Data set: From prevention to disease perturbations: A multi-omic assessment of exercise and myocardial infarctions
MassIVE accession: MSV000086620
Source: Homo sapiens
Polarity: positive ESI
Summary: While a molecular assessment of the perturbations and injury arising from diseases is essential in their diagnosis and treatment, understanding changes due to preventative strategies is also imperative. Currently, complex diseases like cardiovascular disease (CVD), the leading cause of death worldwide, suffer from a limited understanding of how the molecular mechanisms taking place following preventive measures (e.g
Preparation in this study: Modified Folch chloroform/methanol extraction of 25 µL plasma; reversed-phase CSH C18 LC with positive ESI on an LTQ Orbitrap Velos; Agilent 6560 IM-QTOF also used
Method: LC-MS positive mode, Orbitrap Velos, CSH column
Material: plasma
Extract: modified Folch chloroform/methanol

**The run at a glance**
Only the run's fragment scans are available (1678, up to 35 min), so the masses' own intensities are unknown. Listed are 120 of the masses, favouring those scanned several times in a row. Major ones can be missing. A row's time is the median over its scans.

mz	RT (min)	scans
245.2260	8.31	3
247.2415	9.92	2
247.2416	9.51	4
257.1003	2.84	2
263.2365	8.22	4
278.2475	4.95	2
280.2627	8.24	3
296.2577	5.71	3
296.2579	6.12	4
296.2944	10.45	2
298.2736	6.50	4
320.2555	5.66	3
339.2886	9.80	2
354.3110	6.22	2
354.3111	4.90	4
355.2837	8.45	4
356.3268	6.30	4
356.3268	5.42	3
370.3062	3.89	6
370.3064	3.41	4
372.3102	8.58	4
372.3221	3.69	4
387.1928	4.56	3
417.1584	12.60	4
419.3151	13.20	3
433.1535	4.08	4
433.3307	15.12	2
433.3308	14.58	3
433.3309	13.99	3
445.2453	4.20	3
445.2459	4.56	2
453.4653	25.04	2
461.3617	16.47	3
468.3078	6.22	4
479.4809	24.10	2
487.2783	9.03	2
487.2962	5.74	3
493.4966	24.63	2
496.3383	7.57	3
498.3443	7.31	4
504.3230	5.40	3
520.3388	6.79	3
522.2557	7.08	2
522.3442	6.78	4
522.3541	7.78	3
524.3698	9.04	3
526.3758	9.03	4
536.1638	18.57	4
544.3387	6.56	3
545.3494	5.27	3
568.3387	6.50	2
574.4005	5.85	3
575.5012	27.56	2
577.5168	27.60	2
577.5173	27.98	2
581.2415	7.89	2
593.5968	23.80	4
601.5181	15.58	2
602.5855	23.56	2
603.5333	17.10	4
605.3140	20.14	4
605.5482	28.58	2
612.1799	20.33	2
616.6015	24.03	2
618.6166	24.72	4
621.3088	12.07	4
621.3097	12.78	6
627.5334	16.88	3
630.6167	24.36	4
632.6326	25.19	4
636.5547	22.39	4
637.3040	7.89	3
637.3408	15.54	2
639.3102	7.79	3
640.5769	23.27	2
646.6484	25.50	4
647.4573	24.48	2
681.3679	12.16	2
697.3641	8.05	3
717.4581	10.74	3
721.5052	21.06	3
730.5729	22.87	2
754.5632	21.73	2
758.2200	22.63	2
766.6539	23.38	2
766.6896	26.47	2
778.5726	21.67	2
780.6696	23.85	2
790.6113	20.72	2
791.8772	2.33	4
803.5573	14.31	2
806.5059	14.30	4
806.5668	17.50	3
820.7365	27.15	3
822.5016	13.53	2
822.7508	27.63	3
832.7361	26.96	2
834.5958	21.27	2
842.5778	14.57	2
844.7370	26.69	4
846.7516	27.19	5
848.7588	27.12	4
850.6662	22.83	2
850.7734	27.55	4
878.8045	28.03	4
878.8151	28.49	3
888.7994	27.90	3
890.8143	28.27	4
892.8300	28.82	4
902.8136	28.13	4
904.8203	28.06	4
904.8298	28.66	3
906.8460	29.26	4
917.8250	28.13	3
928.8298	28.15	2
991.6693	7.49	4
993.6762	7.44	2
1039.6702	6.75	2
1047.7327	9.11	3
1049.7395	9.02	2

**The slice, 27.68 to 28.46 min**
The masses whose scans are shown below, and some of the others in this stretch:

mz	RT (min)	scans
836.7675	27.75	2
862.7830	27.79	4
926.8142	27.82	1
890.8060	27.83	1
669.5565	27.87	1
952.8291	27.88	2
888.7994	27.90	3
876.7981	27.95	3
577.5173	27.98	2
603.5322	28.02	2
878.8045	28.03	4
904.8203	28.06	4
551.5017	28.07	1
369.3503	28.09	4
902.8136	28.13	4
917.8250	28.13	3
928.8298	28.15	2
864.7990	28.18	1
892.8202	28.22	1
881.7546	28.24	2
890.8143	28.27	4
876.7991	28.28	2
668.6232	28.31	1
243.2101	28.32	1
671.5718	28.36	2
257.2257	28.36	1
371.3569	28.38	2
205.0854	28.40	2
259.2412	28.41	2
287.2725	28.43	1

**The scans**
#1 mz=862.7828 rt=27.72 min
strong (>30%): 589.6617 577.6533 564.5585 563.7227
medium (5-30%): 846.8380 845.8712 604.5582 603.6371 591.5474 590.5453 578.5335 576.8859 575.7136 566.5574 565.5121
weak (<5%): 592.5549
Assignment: Tentative composition C54H104NO6+.

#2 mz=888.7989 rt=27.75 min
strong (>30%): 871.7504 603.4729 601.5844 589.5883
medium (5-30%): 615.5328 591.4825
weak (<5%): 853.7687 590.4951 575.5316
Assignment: Tentative composition C56H106NO6+.

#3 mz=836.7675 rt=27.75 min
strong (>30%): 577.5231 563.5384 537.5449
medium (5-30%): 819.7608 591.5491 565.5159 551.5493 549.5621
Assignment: Likely formula C52H98O6 ([M+NH4]+, ion C52H102NO6+).

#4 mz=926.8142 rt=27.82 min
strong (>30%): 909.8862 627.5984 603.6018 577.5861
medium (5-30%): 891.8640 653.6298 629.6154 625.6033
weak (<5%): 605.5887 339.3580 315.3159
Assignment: Tentative composition C59H108NO6+. Much of the strong signal is not assigned to this ion.

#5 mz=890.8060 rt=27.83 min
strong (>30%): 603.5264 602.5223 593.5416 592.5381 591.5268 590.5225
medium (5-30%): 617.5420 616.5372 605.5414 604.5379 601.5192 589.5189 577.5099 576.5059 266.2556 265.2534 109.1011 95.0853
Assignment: Tentative composition C56H106NO6+. The selected precursor is its M+2 isotope peak.

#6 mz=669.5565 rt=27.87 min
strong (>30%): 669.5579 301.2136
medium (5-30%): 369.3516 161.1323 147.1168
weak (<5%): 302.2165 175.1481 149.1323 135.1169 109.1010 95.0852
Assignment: A weak lead: CE 18:3, C45H74O2, [M+Na]+. Estimated probability 0.55.
Fragment ions:
- 669.5579 precursor
- 369.3516 C27H45+
- 301.2136 C18H30NaO2+
- 161.1323 C12H17+
- 147.1168 C11H15+

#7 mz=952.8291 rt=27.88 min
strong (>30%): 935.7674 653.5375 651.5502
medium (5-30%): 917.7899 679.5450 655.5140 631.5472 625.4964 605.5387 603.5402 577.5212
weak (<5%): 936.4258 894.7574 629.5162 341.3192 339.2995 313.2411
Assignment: Ion formula C61H110NO6+; adduct and structure open. This scan alone may not settle the call.

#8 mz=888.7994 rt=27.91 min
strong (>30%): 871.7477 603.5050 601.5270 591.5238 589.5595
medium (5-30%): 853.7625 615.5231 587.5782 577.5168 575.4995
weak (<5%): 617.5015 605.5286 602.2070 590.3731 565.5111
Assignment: Ion formula C56H106NO6+; adduct and structure open. Estimated probability 0.98. Class: Glycerolipids. This scan alone may not settle the call.
Fragment ions:
- 853.7625 C56H101O5+ loss of H2O + NH3
- 615.5231 C39H69NO4+•
- 591.5238 C37H69NO4+•
- 587.5782 C40H75O2+
- 577.5168 C37H69O4+

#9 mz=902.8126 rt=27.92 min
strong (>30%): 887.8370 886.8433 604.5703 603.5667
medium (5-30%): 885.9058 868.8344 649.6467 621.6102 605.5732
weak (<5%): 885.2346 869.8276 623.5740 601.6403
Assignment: Tentative composition C57H108NO6+. This scan alone may not settle the call.

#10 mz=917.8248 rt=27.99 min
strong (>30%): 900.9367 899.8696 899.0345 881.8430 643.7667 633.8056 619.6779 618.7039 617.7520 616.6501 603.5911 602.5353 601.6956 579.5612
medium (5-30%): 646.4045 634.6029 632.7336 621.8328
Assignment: Tentative composition C57H109N2O6+. This scan alone may not settle the call.

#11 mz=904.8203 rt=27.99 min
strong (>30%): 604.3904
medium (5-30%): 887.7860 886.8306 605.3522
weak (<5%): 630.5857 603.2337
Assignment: Tentative composition C57H108NO6+. The selected precursor is its M+2 isotope peak.

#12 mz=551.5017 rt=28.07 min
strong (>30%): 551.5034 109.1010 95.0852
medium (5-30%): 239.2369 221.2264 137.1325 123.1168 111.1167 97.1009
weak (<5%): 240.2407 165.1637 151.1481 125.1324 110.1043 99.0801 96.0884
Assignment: Ion formula C35H67O4+; adduct and structure open. Estimated probability 1.00. Class: Glycerolipids.
Fragment ions:
- 551.5034 precursor
- 239.2369 C16H31O+
- 221.2264 C16H29+
- 165.1637 C12H21+
- 151.1481 C11H19+
- 137.1325 C10H17+
- 125.1324 C9H17+
- 123.1168 C9H15+
- 111.1167 C8H15+
- 109.1010 C8H13+
- 97.1009 C7H13+
- 95.0852 C7H11+

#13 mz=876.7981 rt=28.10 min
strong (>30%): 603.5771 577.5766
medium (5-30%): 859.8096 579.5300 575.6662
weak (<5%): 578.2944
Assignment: Ion formula C55H106NO6+; adduct and structure open. This scan alone may not settle the call.

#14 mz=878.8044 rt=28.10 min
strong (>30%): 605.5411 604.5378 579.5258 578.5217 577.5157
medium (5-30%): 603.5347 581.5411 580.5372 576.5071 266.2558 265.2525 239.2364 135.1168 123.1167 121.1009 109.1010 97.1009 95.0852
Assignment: Ion formula C55H106NO6+; adduct and structure open. The selected precursor is its M+2 isotope peak.

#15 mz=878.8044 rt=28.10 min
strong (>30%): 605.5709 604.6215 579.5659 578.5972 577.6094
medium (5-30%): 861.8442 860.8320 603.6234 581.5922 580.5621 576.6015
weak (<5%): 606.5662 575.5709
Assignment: Tentative composition C55H106NO6+. The selected precursor is its M+2 isotope peak.

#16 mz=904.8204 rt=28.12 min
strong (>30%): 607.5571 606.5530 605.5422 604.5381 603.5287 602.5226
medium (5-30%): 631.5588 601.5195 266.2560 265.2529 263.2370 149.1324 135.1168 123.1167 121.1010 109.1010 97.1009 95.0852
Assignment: Tentative composition C57H108NO6+. The selected precursor is its M+2 isotope peak.

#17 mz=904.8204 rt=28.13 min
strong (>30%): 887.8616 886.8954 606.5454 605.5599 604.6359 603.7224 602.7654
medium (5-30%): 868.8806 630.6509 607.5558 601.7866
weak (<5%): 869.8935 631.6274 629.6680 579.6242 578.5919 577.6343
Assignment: Ion formula C57H108NO6+; adduct and structure open. The selected precursor is its M+2 isotope peak.

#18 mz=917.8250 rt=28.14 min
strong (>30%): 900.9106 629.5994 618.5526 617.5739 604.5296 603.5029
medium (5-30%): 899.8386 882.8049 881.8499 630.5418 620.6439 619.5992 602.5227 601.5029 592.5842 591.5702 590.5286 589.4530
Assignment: Tentative composition C57H109N2O6+. This scan alone may not settle the call. Estimated probability 0.78.
Fragment ions:
- 629.5994 C41H77N2O2+
- 604.5296 C38H70NO4+
- 591.5702 C39H75O3+

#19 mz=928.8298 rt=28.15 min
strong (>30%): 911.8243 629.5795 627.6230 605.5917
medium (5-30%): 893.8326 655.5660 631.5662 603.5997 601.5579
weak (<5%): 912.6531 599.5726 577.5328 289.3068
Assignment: Ion formula C59H110NO6+; adduct and structure open.

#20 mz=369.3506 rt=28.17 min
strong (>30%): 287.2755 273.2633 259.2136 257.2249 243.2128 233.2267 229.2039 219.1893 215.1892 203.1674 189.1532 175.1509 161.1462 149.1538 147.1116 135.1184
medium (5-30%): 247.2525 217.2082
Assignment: Tentative composition C27H45+. This scan alone may not settle the call. Much of the strong signal is not assigned to this ion.

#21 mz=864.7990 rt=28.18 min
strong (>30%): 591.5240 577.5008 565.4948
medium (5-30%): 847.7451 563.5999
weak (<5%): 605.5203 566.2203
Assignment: Tentative composition C54H106NO6+.

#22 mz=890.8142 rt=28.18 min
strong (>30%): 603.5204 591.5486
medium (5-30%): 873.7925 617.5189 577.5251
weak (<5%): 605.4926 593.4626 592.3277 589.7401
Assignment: Tentative composition C56H108NO6+.

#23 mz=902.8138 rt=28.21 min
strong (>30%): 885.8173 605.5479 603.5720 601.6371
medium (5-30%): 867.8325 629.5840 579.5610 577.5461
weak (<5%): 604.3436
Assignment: Tentative composition C57H108NO6+. This scan alone may not settle the call. Estimated probability 0.72.
Fragment ions:
- 885.8173 C57H107NO5+•
- 629.5840 C42H77O3+
- 605.5479 C39H73O4+
- 603.5720 C40H75O3+

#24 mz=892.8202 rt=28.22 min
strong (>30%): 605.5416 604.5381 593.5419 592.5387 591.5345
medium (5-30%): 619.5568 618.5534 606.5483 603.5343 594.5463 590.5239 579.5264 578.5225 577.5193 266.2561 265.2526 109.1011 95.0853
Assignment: Tentative composition C56H108NO6+. The selected precursor is its M+2 isotope peak.

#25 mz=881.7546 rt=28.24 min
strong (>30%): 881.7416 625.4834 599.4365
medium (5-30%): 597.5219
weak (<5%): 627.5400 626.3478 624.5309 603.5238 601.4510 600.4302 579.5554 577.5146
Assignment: Tentative composition C55H102NaO6+.

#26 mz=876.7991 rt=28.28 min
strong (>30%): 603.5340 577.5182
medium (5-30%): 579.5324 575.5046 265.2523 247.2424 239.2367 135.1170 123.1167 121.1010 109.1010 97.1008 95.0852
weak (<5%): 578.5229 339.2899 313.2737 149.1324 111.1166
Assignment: Lipid: TG 52:2 (C55H102O6, [M+NH4]+).
Fragment ions:
- 603.5340 C39H71O4+
- 579.5324 C37H71O4+
- 577.5182 C37H69O4+
- 575.5046 C37H67O4+
- 265.2523 C18H33O+
- 247.2424 C18H31+
- 239.2367 C16H31O+
- 135.1170 C10H15+
- 123.1167 C9H15+
- 121.1010 C9H13+
- 109.1010 C8H13+
- 97.1008 C7H13+
- 95.0852 C7H11+

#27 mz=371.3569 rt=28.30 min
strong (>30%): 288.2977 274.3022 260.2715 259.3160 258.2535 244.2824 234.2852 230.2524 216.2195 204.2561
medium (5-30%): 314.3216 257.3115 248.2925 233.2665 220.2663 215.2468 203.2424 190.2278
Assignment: Tentative composition C27H45+. The selected precursor is its M+2 isotope peak.

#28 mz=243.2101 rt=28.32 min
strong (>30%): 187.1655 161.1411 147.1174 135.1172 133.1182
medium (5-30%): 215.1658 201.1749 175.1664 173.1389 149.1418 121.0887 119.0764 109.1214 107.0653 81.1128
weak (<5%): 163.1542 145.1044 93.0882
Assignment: Ion formula C18H27+; adduct and structure open. This scan alone may not settle the call. Much of the strong signal is not assigned to this ion.

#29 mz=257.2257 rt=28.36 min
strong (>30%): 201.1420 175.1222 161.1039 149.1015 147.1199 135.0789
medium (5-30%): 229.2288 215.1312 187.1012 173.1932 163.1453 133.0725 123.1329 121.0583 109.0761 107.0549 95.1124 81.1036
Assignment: Ion formula C19H29+; adduct and structure open. This scan alone may not settle the call. Much of the strong signal is not assigned to this ion.

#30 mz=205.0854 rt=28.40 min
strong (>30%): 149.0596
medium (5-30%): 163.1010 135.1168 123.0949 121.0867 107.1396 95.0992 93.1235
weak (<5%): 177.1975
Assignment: Tentative composition C12H13O3+. Estimated probability 0.76.
Fragment ions:
- 149.0596 C9H9O2+ loss of C3H4O

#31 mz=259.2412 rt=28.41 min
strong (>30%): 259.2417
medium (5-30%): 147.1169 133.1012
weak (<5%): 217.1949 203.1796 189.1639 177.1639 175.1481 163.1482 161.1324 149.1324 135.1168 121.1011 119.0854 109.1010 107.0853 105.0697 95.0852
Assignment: Ion formula C19H31+; adduct and structure open. Estimated probability 0.95.
Fragment ions:
- 259.2417 precursor
- 217.1949 C16H25+ loss of C3H6
- 203.1796 C15H23+ loss of C4H8
- 189.1639 C14H21+ loss of C5H10
- 177.1639 C13H21+ loss of C6H10
- 175.1481 C13H19+ loss of C6H12
- 163.1482 C12H19+ loss of C7H12
- 161.1324 C12H17+ loss of C7H14
- 149.1324 C11H17+
- 147.1169 C11H15+
- 135.1168 C10H15+
- 133.1012 C10H13+
- 121.1011 C9H13+
- 119.0854 C9H11+
- 109.1010 C8H13+
- 107.0853 C8H11+
- 105.0697 C8H9+
- 95.0852 C7H11+

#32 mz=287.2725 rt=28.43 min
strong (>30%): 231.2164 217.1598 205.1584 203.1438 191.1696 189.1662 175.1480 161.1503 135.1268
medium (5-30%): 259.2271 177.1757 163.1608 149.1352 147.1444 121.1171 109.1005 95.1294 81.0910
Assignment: Tentative composition C21H35+. Much of the strong signal is not assigned to this ion.

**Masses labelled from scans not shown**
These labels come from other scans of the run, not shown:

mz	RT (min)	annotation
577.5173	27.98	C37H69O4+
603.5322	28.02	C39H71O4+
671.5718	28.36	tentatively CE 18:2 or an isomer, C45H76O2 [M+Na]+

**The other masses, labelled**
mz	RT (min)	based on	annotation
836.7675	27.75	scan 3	probably C52H98O6 [M+NH4]+
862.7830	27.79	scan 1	tentatively C54H104NO6+
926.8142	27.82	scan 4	tentatively C59H108NO6+ (the spectrum may be mixed)
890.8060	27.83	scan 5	perhaps an isotope peak of C56H106NO6+
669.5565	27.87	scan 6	tentatively CE 18:3, C45H74O2 [M+Na]+
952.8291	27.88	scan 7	probably C61H110NO6+
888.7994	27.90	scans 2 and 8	tentatively C56H106NO6+
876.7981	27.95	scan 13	probably C55H106NO6+
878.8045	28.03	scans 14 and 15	perhaps an isotope peak of C55H106NO6+
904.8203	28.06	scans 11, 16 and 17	perhaps an isotope peak of C57H108NO6+
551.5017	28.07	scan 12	C35H67O4+
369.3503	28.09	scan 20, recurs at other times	tentatively C27H45+ (the spectrum may be mixed) (perhaps background, or a peak's tail)
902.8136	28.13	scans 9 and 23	tentatively C57H108NO6+
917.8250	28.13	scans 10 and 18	tentatively C57H109N2O6+
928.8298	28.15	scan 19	probably C59H110NO6+
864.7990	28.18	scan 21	tentatively C54H106NO6+
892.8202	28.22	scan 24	perhaps an isotope peak of C56H108NO6+
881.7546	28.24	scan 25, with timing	probably [M+Na]+ of the molecule that gives 876.7991 (TG 52:2)
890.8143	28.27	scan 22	tentatively C56H108NO6+
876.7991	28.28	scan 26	TG 52:2, C55H102O6 [M+NH4]+
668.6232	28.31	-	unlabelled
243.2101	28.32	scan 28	probably C18H27+ (the spectrum may be mixed)
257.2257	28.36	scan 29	probably C19H29+ (the spectrum may be mixed)
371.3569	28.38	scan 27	perhaps an isotope peak of C27H45+
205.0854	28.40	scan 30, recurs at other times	tentatively C12H13O3+ (perhaps background, or a peak's tail)
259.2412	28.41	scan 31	C19H31+
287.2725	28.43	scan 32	tentatively C21H35+ (the spectrum may be mixed)

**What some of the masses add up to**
- At 28.28 min, 2 masses probably come from one molecule, TG 52:2 (C55H102O6): 876.7991 [M+NH4]+ and 881.7546 [M+Na]+.